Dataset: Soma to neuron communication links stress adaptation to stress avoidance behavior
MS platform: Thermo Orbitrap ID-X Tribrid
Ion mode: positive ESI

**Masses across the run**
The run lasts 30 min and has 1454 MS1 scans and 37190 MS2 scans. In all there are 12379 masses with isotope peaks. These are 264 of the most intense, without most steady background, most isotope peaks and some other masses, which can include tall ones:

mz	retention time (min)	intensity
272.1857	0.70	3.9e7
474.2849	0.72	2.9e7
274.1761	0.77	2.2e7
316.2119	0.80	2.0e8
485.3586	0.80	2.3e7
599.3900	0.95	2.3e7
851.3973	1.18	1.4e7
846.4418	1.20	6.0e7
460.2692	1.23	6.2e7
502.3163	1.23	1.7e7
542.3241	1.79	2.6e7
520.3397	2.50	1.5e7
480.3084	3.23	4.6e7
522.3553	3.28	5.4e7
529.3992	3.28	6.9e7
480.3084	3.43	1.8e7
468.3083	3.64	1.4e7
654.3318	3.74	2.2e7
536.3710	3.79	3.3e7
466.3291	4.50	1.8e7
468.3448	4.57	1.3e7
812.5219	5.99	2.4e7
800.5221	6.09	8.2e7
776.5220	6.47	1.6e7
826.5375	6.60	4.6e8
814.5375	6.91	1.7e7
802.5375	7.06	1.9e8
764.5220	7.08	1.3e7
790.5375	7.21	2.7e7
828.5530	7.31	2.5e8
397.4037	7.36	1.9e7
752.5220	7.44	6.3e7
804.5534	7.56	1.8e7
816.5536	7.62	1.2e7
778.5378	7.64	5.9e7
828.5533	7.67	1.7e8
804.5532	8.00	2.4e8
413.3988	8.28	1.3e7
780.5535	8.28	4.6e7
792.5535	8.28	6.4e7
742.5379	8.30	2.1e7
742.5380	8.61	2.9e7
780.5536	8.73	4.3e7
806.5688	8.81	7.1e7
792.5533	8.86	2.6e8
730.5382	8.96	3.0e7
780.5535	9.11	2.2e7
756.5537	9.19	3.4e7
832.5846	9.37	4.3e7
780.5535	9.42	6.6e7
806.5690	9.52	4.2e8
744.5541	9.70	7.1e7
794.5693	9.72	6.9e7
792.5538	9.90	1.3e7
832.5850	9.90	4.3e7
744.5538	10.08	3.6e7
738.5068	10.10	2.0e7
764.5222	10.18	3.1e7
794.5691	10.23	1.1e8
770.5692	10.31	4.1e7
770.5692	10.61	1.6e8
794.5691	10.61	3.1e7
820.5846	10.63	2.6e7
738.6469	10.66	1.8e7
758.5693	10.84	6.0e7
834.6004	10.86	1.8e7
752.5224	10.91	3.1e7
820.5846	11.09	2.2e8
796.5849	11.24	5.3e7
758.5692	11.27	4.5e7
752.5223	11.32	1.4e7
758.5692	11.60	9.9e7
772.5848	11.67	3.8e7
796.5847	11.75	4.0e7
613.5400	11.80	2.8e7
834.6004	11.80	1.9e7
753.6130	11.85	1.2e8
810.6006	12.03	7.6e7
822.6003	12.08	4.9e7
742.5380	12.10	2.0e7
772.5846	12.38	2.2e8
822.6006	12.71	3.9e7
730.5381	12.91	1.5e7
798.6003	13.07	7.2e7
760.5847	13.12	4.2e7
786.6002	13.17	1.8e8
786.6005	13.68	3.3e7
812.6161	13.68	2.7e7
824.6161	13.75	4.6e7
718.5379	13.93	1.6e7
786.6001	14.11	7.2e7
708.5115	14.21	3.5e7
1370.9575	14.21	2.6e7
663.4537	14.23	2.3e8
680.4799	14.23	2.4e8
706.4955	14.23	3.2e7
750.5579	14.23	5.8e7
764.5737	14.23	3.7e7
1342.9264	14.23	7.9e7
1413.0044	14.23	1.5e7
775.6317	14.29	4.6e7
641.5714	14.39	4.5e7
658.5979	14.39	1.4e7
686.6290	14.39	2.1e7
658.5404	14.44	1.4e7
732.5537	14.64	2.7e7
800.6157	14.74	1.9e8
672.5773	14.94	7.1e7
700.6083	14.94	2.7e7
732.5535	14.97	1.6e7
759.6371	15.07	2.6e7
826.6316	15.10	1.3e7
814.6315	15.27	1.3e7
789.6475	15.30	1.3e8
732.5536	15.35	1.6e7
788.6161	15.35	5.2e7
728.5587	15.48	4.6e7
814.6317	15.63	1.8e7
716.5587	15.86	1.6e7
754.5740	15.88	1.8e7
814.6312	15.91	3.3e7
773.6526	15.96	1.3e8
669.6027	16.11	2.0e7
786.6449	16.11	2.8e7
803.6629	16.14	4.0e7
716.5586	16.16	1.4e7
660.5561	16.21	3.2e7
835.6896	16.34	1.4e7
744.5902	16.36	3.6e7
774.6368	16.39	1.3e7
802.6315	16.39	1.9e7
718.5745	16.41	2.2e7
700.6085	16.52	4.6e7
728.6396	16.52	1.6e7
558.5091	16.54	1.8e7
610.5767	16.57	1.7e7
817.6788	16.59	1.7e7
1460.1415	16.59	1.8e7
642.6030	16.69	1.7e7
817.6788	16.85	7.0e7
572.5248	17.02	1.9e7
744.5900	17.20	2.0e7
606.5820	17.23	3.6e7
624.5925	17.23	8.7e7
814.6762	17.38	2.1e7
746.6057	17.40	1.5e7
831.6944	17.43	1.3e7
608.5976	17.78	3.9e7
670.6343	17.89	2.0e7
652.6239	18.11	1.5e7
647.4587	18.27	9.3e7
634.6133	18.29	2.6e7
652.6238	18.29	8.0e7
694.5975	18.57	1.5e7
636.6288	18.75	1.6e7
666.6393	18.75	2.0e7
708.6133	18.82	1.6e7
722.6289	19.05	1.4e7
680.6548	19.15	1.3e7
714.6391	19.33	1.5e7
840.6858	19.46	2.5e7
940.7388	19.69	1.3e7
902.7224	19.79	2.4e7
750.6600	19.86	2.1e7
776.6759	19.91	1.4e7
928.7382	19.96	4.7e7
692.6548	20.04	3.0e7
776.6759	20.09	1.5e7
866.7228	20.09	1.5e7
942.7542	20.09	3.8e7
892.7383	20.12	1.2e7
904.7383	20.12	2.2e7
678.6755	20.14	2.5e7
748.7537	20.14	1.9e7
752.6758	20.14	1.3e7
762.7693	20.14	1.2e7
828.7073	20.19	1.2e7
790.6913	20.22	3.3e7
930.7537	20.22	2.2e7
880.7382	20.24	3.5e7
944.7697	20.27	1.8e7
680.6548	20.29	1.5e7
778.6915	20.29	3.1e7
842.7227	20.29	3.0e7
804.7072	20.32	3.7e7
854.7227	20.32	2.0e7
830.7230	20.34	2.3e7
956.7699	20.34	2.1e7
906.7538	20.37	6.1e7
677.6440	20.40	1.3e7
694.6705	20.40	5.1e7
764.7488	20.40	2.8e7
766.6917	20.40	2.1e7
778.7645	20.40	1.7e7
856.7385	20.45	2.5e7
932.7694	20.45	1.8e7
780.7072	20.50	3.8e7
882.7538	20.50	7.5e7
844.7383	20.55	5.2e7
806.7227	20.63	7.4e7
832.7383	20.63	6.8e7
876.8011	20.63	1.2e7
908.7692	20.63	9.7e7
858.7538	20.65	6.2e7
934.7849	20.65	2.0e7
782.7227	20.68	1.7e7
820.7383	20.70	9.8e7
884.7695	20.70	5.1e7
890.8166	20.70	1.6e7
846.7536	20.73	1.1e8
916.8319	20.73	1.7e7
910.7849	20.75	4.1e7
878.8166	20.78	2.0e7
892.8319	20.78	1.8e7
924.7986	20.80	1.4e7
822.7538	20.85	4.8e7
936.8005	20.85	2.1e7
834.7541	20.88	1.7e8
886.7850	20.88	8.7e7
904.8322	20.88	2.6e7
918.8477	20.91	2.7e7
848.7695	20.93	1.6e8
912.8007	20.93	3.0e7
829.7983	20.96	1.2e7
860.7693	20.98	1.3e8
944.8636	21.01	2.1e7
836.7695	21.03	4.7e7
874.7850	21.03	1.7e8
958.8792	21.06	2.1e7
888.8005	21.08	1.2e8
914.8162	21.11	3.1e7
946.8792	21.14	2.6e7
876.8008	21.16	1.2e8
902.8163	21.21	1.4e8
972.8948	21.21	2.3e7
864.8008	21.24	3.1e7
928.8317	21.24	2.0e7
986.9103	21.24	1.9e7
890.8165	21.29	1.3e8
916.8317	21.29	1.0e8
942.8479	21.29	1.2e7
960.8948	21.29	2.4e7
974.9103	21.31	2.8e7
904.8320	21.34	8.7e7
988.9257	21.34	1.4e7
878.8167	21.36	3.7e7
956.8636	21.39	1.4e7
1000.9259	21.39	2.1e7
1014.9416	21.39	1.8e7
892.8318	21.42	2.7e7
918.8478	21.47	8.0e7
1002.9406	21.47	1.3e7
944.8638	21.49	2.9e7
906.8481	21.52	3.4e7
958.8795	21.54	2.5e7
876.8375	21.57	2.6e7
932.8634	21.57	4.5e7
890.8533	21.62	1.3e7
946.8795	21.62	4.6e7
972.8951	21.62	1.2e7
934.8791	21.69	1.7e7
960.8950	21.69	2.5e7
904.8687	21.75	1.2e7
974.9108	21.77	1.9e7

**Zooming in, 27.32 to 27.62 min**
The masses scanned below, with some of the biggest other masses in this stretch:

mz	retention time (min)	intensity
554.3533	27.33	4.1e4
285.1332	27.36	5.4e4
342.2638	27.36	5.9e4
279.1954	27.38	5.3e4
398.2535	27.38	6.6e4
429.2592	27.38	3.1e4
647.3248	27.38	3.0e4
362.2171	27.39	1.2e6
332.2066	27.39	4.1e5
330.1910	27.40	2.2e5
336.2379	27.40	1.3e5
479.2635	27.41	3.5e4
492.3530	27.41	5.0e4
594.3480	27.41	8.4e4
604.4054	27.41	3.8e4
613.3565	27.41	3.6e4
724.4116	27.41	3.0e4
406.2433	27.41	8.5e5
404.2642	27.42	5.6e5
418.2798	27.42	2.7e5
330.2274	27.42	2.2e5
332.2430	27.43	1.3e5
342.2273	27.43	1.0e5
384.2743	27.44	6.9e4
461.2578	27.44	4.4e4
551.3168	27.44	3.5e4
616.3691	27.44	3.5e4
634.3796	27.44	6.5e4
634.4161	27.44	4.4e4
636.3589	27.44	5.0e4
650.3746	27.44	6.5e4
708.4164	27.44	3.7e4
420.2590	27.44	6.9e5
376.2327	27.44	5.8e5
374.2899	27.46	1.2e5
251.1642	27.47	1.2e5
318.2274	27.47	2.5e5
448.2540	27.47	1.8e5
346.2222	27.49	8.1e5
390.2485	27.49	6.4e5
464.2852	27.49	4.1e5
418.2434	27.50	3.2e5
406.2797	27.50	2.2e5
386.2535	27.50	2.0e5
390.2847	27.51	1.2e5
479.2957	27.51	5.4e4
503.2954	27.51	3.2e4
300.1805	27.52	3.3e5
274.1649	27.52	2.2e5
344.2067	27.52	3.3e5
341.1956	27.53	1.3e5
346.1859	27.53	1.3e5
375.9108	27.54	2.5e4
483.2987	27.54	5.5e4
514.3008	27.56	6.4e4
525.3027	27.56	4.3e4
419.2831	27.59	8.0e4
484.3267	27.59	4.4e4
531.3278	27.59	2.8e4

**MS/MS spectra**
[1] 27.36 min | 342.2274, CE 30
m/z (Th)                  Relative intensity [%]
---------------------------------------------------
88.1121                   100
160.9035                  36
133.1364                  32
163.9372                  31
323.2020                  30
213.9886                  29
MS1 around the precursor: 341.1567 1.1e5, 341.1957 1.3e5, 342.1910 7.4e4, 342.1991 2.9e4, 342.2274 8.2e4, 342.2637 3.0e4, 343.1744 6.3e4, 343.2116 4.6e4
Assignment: Ion formula probably C18H32NO5+. Another ion of the same compound would help confirm this. Some main peaks are unassigned, so the spectrum may be mixed. The spectrum may be mixed.

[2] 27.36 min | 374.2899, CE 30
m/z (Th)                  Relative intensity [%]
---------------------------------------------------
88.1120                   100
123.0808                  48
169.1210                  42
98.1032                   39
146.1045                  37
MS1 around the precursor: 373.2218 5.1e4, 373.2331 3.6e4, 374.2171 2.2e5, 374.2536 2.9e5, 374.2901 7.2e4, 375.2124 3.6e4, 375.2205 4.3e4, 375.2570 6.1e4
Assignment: Composition C20H40NO5+; not identified further. A better scan would help confirm this. The spectrum may be mixed.
Peak assignments: 88.1120 = C5H14N+; 123.0808 = C8H11O+; 169.1210 = C10H17O2+

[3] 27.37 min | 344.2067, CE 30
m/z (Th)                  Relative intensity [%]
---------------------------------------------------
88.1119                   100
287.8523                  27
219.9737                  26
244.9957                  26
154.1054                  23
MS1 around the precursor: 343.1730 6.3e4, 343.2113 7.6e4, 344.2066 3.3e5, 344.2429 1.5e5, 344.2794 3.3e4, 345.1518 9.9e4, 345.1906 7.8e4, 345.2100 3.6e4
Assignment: Ion formula probably C17H30NO6+. A better scan would help confirm this. Some main peaks are unassigned, so the spectrum may be mixed.

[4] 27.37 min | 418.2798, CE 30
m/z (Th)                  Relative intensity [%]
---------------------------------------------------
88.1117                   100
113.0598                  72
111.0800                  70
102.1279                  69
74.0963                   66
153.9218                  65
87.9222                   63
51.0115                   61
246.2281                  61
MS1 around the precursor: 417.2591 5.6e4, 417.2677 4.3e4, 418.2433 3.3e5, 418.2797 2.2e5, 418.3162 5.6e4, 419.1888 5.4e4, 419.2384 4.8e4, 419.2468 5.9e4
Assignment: Ion formula probably C21H40NO7+. A better scan would help confirm this. The spectrum may be mixed.
Peak assignments: 74.0963 = C4H12N+; 88.1117 = C5H14N+; 102.1279 = C6H16N+; 111.0800 = C7H11O+; 113.0598 = C6H9O2+

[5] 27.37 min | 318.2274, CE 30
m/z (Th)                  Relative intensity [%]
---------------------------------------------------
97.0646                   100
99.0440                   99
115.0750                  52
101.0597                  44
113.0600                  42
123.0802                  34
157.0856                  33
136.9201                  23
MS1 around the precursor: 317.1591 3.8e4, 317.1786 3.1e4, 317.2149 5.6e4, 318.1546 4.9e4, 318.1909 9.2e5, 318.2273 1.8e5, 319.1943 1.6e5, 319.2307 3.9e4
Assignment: Ion formula probably C16H32NO5+. The spectrum may be mixed.
Peak assignments: 97.0646 = C6H9O+; 99.0440 = C5H7O2+; 101.0597 = C5H9O2+; 113.0600 = C6H9O2+; 115.0750 = C6H11O2+; 123.0802 = C8H11O+; 157.0856 = C8H13O3+

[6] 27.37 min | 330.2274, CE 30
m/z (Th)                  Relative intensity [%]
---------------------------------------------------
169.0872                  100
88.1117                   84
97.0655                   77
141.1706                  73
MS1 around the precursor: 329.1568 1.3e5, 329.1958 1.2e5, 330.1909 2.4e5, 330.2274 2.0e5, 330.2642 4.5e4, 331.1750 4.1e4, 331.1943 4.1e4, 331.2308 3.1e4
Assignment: Composition C17H32NO5+; not identified further. The spectrum may be mixed.

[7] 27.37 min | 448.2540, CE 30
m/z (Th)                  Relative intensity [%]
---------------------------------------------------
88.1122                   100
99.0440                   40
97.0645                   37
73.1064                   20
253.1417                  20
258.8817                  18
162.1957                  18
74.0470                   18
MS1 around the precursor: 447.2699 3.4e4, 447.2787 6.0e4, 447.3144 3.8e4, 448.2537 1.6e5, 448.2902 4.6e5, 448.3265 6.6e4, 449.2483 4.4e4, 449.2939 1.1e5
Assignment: Low-mass fragments fit 99.0440 C5H7O2+, 97.0645 C6H9O+, 88.1122 C5H14N+. The spectrum may be mixed.

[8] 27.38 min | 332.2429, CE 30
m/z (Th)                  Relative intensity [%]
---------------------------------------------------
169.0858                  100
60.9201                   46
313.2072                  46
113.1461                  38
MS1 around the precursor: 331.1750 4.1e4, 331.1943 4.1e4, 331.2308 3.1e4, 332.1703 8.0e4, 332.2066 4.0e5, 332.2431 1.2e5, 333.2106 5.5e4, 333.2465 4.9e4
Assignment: Ion formula probably C17H34NO5+. A better scan would help confirm this. Some main peaks are unassigned, so the spectrum may be mixed. The spectrum may be mixed.

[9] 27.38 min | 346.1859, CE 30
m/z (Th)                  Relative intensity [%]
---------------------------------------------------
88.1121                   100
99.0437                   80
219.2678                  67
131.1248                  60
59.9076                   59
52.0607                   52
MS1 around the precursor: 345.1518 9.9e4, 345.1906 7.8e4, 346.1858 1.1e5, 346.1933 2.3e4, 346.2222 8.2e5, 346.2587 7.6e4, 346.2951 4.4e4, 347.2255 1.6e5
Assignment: Ion formula probably C16H28NO7+. A better scan would help confirm this. Some main peaks are unassigned, so the spectrum may be mixed. The spectrum may be mixed.

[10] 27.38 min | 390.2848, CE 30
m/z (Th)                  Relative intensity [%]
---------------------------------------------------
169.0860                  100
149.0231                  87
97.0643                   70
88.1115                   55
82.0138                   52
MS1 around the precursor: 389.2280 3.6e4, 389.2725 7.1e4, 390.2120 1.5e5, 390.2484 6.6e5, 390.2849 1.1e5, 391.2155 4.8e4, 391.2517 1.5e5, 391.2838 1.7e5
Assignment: Ion formula probably C20H40NO6+. A better scan would help confirm this. The spectrum may be mixed.
Peak assignments: 88.1115 = C5H14N+; 97.0643 = C6H9O+; 149.0231 = C8H5O3+; 169.0860 = C9H13O3+

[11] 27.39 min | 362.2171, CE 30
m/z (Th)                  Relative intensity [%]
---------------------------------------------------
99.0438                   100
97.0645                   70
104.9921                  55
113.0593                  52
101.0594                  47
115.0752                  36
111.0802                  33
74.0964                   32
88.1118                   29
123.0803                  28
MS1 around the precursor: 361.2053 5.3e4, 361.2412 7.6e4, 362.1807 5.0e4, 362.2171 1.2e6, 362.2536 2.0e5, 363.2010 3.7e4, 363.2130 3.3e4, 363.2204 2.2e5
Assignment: Ion formula probably C17H32NO7+.
Peak assignments: 97.0645 = C6H9O+; 99.0438 = C5H7O2+; 101.0594 = C5H9O2+; 111.0802 = C7H11O+; 113.0593 = C6H9O2+; 115.0752 = C6H11O2+; 123.0803 = C8H11O+

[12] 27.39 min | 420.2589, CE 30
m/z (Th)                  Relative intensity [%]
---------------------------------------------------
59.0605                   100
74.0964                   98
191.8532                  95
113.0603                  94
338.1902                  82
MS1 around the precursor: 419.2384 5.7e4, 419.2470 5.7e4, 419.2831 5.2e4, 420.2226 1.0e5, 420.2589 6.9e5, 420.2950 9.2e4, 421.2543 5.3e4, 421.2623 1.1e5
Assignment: Ion formula probably C20H38NO8+. A better scan would help confirm this.

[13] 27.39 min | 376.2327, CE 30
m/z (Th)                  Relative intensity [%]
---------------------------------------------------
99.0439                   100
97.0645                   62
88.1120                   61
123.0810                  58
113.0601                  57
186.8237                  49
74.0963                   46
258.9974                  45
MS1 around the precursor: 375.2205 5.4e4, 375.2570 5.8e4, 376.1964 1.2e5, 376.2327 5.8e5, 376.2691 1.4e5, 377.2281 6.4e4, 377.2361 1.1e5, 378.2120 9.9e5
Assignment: Ion formula probably C18H34NO7+.
Peak assignments: 74.0963 = C4H12N+; 88.1120 = C5H14N+; 97.0645 = C6H9O+; 99.0439 = C5H7O2+; 113.0601 = C6H9O2+; 123.0810 = C8H11O+

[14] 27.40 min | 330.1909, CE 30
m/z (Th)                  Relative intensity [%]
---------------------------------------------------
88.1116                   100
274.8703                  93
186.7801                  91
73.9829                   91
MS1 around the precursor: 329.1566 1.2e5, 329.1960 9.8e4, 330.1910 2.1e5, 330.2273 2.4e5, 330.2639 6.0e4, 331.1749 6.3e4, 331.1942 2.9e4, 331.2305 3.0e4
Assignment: Ion formula probably C16H28NO6+. A better scan would help confirm this. Some main peaks are unassigned, so the spectrum may be mixed. The spectrum may be mixed.

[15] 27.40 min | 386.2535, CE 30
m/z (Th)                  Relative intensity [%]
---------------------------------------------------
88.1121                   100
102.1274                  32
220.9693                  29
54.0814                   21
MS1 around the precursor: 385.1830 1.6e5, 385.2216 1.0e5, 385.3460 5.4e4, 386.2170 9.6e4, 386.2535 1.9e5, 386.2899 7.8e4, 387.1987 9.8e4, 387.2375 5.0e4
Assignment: Ion formula probably C20H36NO6+. A better scan would help confirm this. The spectrum may be mixed.
Peak assignments: 88.1121 = C5H14N+; 102.1274 = C6H16N+

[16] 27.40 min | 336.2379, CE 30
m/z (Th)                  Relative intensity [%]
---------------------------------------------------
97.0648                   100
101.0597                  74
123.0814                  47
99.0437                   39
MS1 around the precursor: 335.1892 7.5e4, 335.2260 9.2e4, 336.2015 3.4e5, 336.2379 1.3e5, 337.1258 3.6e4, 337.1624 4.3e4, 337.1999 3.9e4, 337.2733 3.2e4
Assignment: Ion formula probably C16H34NO6+. The spectrum may be mixed.
Peak assignments: 97.0648 = C6H9O+; 99.0437 = C5H7O2+; 101.0597 = C5H9O2+

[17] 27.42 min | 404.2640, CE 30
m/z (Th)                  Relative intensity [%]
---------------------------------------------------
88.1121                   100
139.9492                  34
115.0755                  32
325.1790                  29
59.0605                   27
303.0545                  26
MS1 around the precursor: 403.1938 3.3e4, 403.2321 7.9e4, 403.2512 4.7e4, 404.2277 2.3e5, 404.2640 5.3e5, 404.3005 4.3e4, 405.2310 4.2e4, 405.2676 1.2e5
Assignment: Ion formula probably C20H38NO7+. A better scan would help confirm this.
Peak assignments: 88.1121 = C5H14N+; 115.0755 = C6H11O2+

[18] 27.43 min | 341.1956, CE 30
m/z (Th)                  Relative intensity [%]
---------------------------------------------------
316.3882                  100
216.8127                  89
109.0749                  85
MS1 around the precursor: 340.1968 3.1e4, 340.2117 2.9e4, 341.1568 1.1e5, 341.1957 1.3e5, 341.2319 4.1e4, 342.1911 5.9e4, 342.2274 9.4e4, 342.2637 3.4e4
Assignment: Ion formula probably C18H29O6+. Another ion of the same compound would help confirm this. Some main peaks are unassigned, so the spectrum may be mixed. The spectrum may be mixed.

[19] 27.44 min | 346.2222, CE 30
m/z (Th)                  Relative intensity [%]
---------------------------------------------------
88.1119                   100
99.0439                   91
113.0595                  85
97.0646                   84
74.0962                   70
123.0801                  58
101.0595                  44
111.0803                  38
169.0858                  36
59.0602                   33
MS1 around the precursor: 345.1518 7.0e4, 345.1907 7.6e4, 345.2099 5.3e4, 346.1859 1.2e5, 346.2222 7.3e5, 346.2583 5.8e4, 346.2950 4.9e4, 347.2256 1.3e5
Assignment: Ion formula probably C17H32NO6+. A better scan would help confirm this.
Peak assignments: 74.0962 = C4H12N+; 88.1119 = C5H14N+; 97.0646 = C6H9O+; 99.0439 = C5H7O2+; 101.0595 = C5H9O2+; 111.0803 = C7H11O+; 113.0595 = C6H9O2+; 123.0801 = C8H11O+; 169.0858 = C9H13O3+

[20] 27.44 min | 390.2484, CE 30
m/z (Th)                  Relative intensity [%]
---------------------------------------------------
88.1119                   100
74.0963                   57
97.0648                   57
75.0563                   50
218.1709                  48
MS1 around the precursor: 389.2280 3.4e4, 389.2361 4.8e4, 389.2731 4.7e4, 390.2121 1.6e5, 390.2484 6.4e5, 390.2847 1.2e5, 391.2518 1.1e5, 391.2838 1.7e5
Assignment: Ion formula probably C19H36NO7+. A better scan would help confirm this.
Peak assignments: 74.0963 = C4H12N+; 88.1119 = C5H14N+; 97.0648 = C6H9O+

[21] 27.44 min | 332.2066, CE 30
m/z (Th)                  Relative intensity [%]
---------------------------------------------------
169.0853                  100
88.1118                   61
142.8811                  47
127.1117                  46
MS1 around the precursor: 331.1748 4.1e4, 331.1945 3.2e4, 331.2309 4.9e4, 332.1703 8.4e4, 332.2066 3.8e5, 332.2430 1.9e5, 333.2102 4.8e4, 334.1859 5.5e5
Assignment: Ion formula probably C16H30NO6+. A better scan would help confirm this.
Peak assignments: 88.1118 = C5H14N+; 127.1117 = C8H15O+; 169.0853 = C9H13O3+

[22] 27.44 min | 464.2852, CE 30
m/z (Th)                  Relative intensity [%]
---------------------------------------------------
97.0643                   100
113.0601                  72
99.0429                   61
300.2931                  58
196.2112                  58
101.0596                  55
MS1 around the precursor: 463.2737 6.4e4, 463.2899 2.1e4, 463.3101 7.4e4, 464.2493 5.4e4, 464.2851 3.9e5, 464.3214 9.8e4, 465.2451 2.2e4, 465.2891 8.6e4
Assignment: Likely formula C22H38O9 ([M+NH4]+, ion C22H42NO9+). A better scan would help confirm this.
Peak assignments: 97.0643 = C6H9O+; 99.0429 = C5H7O2+; 101.0596 = C5H9O2+; 113.0601 = C6H9O2+

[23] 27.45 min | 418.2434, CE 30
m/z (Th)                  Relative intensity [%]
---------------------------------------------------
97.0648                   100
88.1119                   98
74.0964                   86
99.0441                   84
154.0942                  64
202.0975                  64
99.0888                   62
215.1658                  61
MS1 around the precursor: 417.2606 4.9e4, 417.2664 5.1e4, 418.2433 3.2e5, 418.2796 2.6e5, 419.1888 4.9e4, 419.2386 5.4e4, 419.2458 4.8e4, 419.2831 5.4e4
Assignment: Ion formula probably C20H36NO8+. Another ion of the same compound would help confirm this. The spectrum may be mixed.
Peak assignments: 74.0964 = C4H12N+; 88.1119 = C5H14N+; 97.0648 = C6H9O+; 99.0441 = C5H7O2+; 202.0975 = C13H14O2+•; 215.1658 = C15H21N+•

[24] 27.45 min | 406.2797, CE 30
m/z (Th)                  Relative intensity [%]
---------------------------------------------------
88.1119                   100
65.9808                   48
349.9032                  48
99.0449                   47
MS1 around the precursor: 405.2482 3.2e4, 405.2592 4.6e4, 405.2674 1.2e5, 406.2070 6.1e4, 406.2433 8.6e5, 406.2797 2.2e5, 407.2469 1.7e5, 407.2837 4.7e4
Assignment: Ion formula probably C20H40NO7+. A better scan would help confirm this. The spectrum may be mixed.

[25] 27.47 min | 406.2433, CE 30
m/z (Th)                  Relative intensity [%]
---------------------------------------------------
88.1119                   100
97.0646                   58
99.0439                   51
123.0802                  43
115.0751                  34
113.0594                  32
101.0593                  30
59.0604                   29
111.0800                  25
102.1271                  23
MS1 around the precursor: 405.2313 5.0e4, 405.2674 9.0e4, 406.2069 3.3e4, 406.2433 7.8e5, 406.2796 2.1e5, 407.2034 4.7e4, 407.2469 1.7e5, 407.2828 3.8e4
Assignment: Ion formula probably C19H36NO8+.
Peak assignments: 97.0646 = C6H9O+; 99.0439 = C5H7O2+; 101.0593 = C5H9O2+; 111.0800 = C7H11O+; 113.0594 = C6H9O2+; 115.0751 = C6H11O2+; 123.0802 = C8H11O+

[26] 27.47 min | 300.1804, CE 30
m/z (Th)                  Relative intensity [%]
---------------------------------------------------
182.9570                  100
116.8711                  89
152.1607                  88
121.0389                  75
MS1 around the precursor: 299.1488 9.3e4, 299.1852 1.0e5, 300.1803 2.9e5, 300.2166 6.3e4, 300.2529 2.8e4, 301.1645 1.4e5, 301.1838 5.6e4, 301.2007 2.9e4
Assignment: Ion formula probably C15H26NO5+. A better scan would help confirm this. Some main peaks are unassigned, so the spectrum may be mixed.

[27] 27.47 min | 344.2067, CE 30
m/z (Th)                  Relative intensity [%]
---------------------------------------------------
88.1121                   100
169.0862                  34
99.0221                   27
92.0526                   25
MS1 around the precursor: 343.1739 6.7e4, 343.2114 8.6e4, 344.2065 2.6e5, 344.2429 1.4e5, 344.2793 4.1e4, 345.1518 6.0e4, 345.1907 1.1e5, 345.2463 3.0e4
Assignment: Ion formula probably C17H30NO6+. A better scan would help confirm this.
Peak assignments: 88.1121 = C5H14N+; 169.0862 = C9H13O3+

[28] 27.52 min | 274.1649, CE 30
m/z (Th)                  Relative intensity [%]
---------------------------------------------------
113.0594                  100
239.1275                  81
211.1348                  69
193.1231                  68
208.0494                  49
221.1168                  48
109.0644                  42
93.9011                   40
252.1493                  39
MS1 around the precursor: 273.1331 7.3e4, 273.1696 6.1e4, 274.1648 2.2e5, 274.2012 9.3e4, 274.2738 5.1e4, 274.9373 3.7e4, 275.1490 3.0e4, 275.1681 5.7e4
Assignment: Composition C13H24NO5+; not identified further. A better scan would help confirm this. The spectrum may be mixed.
Peak assignments: 109.0644 = C7H9O+; 113.0594 = C6H9O2+; 221.1168 = C13H17O3+ (2 H2O + NH3 lost); 239.1275 = C13H19O4+ (H2O + NH3 lost)

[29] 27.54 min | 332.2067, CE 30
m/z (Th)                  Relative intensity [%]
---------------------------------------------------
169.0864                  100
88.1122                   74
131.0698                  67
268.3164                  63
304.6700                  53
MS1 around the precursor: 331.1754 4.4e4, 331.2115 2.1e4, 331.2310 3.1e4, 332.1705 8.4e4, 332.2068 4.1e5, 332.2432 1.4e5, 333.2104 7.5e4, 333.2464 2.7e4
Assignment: Ion formula probably C16H30NO6+.
Peak assignments: 88.1122 = C5H14N+; 131.0698 = C6H11O3+; 169.0864 = C9H13O3+

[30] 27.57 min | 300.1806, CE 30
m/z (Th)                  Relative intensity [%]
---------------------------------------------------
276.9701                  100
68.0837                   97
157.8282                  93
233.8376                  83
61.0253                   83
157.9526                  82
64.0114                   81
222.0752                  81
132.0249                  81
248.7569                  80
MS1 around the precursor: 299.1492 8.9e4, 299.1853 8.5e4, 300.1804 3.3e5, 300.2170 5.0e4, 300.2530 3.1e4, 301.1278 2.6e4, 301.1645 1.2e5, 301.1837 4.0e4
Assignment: Ion formula probably C15H26NO5+. A better scan would help confirm this. Some main peaks are unassigned, so the spectrum may be mixed.

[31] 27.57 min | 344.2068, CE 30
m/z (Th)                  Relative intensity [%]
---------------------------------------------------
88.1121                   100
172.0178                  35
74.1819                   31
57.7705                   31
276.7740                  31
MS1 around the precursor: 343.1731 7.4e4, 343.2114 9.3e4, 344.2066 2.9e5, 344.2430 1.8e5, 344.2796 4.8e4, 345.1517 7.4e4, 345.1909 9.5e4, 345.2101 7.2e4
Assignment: Ion formula probably C17H30NO6+. A better scan would help confirm this. The spectrum may be mixed.

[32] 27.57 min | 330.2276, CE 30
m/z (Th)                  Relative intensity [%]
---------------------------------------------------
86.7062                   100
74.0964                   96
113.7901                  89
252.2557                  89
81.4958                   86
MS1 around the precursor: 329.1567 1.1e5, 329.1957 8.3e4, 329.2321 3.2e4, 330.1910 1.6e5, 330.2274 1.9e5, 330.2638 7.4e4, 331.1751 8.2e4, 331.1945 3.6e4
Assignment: Composition C17H32NO5+; not identified further. A better scan would help confirm this. Some main peaks are unassigned, so the spectrum may be mixed. The spectrum may be mixed.

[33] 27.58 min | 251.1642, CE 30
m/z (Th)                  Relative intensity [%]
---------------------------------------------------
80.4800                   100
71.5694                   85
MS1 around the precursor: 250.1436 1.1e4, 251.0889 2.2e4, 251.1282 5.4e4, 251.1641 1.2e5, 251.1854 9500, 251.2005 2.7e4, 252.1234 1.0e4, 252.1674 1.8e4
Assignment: Ion formula probably C15H23O3+. A better scan would help confirm this. Some main peaks are unassigned, so the spectrum may be mixed.

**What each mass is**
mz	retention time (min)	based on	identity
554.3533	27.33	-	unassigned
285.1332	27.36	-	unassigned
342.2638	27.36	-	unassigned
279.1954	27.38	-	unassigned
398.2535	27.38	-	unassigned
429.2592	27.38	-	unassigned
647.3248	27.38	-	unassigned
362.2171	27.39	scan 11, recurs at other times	tentatively C17H32NO7+ (perhaps background, or a peak's tail)
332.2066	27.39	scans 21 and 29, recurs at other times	tentatively C16H30NO6+ (perhaps background, or a peak's tail)
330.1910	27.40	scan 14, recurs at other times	tentatively C16H28NO6+ (the spectrum may be mixed) (perhaps background, or a peak's tail)
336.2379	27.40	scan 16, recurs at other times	tentatively C16H34NO6+ (the spectrum may be mixed) (perhaps background, or a peak's tail)
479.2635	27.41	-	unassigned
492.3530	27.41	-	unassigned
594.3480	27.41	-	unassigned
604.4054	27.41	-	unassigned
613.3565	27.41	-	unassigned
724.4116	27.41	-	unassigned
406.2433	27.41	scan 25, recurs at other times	tentatively C19H36NO8+ (perhaps background, or a peak's tail)
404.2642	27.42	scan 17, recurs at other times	tentatively C20H38NO7+ (perhaps background, or a peak's tail)
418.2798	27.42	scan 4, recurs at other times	tentatively C21H40NO7+ (the spectrum may be mixed) (perhaps background, or a peak's tail)
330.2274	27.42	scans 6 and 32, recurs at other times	probably C17H32NO5+ (the spectrum may be mixed) (perhaps background, or a peak's tail)
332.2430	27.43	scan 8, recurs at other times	tentatively C17H34NO5+ (the spectrum may be mixed) (perhaps background, or a peak's tail)
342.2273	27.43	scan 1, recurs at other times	tentatively C18H32NO5+ (the spectrum may be mixed) (perhaps background, or a peak's tail)
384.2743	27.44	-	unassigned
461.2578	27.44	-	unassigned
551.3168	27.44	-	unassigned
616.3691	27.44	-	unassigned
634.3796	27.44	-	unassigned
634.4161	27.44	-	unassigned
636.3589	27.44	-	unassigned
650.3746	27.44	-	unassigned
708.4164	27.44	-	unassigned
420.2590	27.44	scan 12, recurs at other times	tentatively C20H38NO8+ (perhaps background, or a peak's tail)
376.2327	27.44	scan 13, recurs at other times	tentatively C18H34NO7+ (perhaps background, or a peak's tail)
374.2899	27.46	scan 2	probably C20H40NO5+ (the spectrum may be mixed)
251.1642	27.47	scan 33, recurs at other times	tentatively C15H23O3+ (the spectrum may be mixed) (perhaps background, or a peak's tail)
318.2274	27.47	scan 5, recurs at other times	tentatively C16H32NO5+ (the spectrum may be mixed) (perhaps background, or a peak's tail)
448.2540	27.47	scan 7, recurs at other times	unassigned (perhaps background, or a peak's tail)
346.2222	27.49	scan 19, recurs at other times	tentatively C17H32NO6+ (perhaps background, or a peak's tail)
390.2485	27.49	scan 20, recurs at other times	tentatively C19H36NO7+ (perhaps background, or a peak's tail)
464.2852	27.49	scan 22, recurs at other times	probably C22H38O9 [M+NH4]+ (perhaps background, or a peak's tail)
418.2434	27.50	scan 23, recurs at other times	tentatively C20H36NO8+ (the spectrum may be mixed) (perhaps background, or a peak's tail)
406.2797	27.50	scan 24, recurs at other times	tentatively C20H40NO7+ (the spectrum may be mixed) (perhaps background, or a peak's tail)
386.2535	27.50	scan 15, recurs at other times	tentatively C20H36NO6+ (the spectrum may be mixed) (perhaps background, or a peak's tail)
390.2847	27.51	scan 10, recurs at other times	tentatively C20H40NO6+ (the spectrum may be mixed) (perhaps background, or a peak's tail)
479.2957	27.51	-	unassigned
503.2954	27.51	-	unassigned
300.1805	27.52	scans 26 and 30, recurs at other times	tentatively C15H26NO5+ (the spectrum may be mixed) (perhaps background, or a peak's tail)
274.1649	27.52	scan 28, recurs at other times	probably C13H24NO5+ (the spectrum may be mixed) (perhaps background, or a peak's tail)
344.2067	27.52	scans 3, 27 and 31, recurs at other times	tentatively C17H30NO6+ (the spectrum may be mixed) (perhaps background, or a peak's tail)
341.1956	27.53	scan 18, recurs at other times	tentatively C18H29O6+ (the spectrum may be mixed) (perhaps background, or a peak's tail)
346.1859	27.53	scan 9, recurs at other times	tentatively C16H28NO7+ (the spectrum may be mixed) (perhaps background, or a peak's tail)
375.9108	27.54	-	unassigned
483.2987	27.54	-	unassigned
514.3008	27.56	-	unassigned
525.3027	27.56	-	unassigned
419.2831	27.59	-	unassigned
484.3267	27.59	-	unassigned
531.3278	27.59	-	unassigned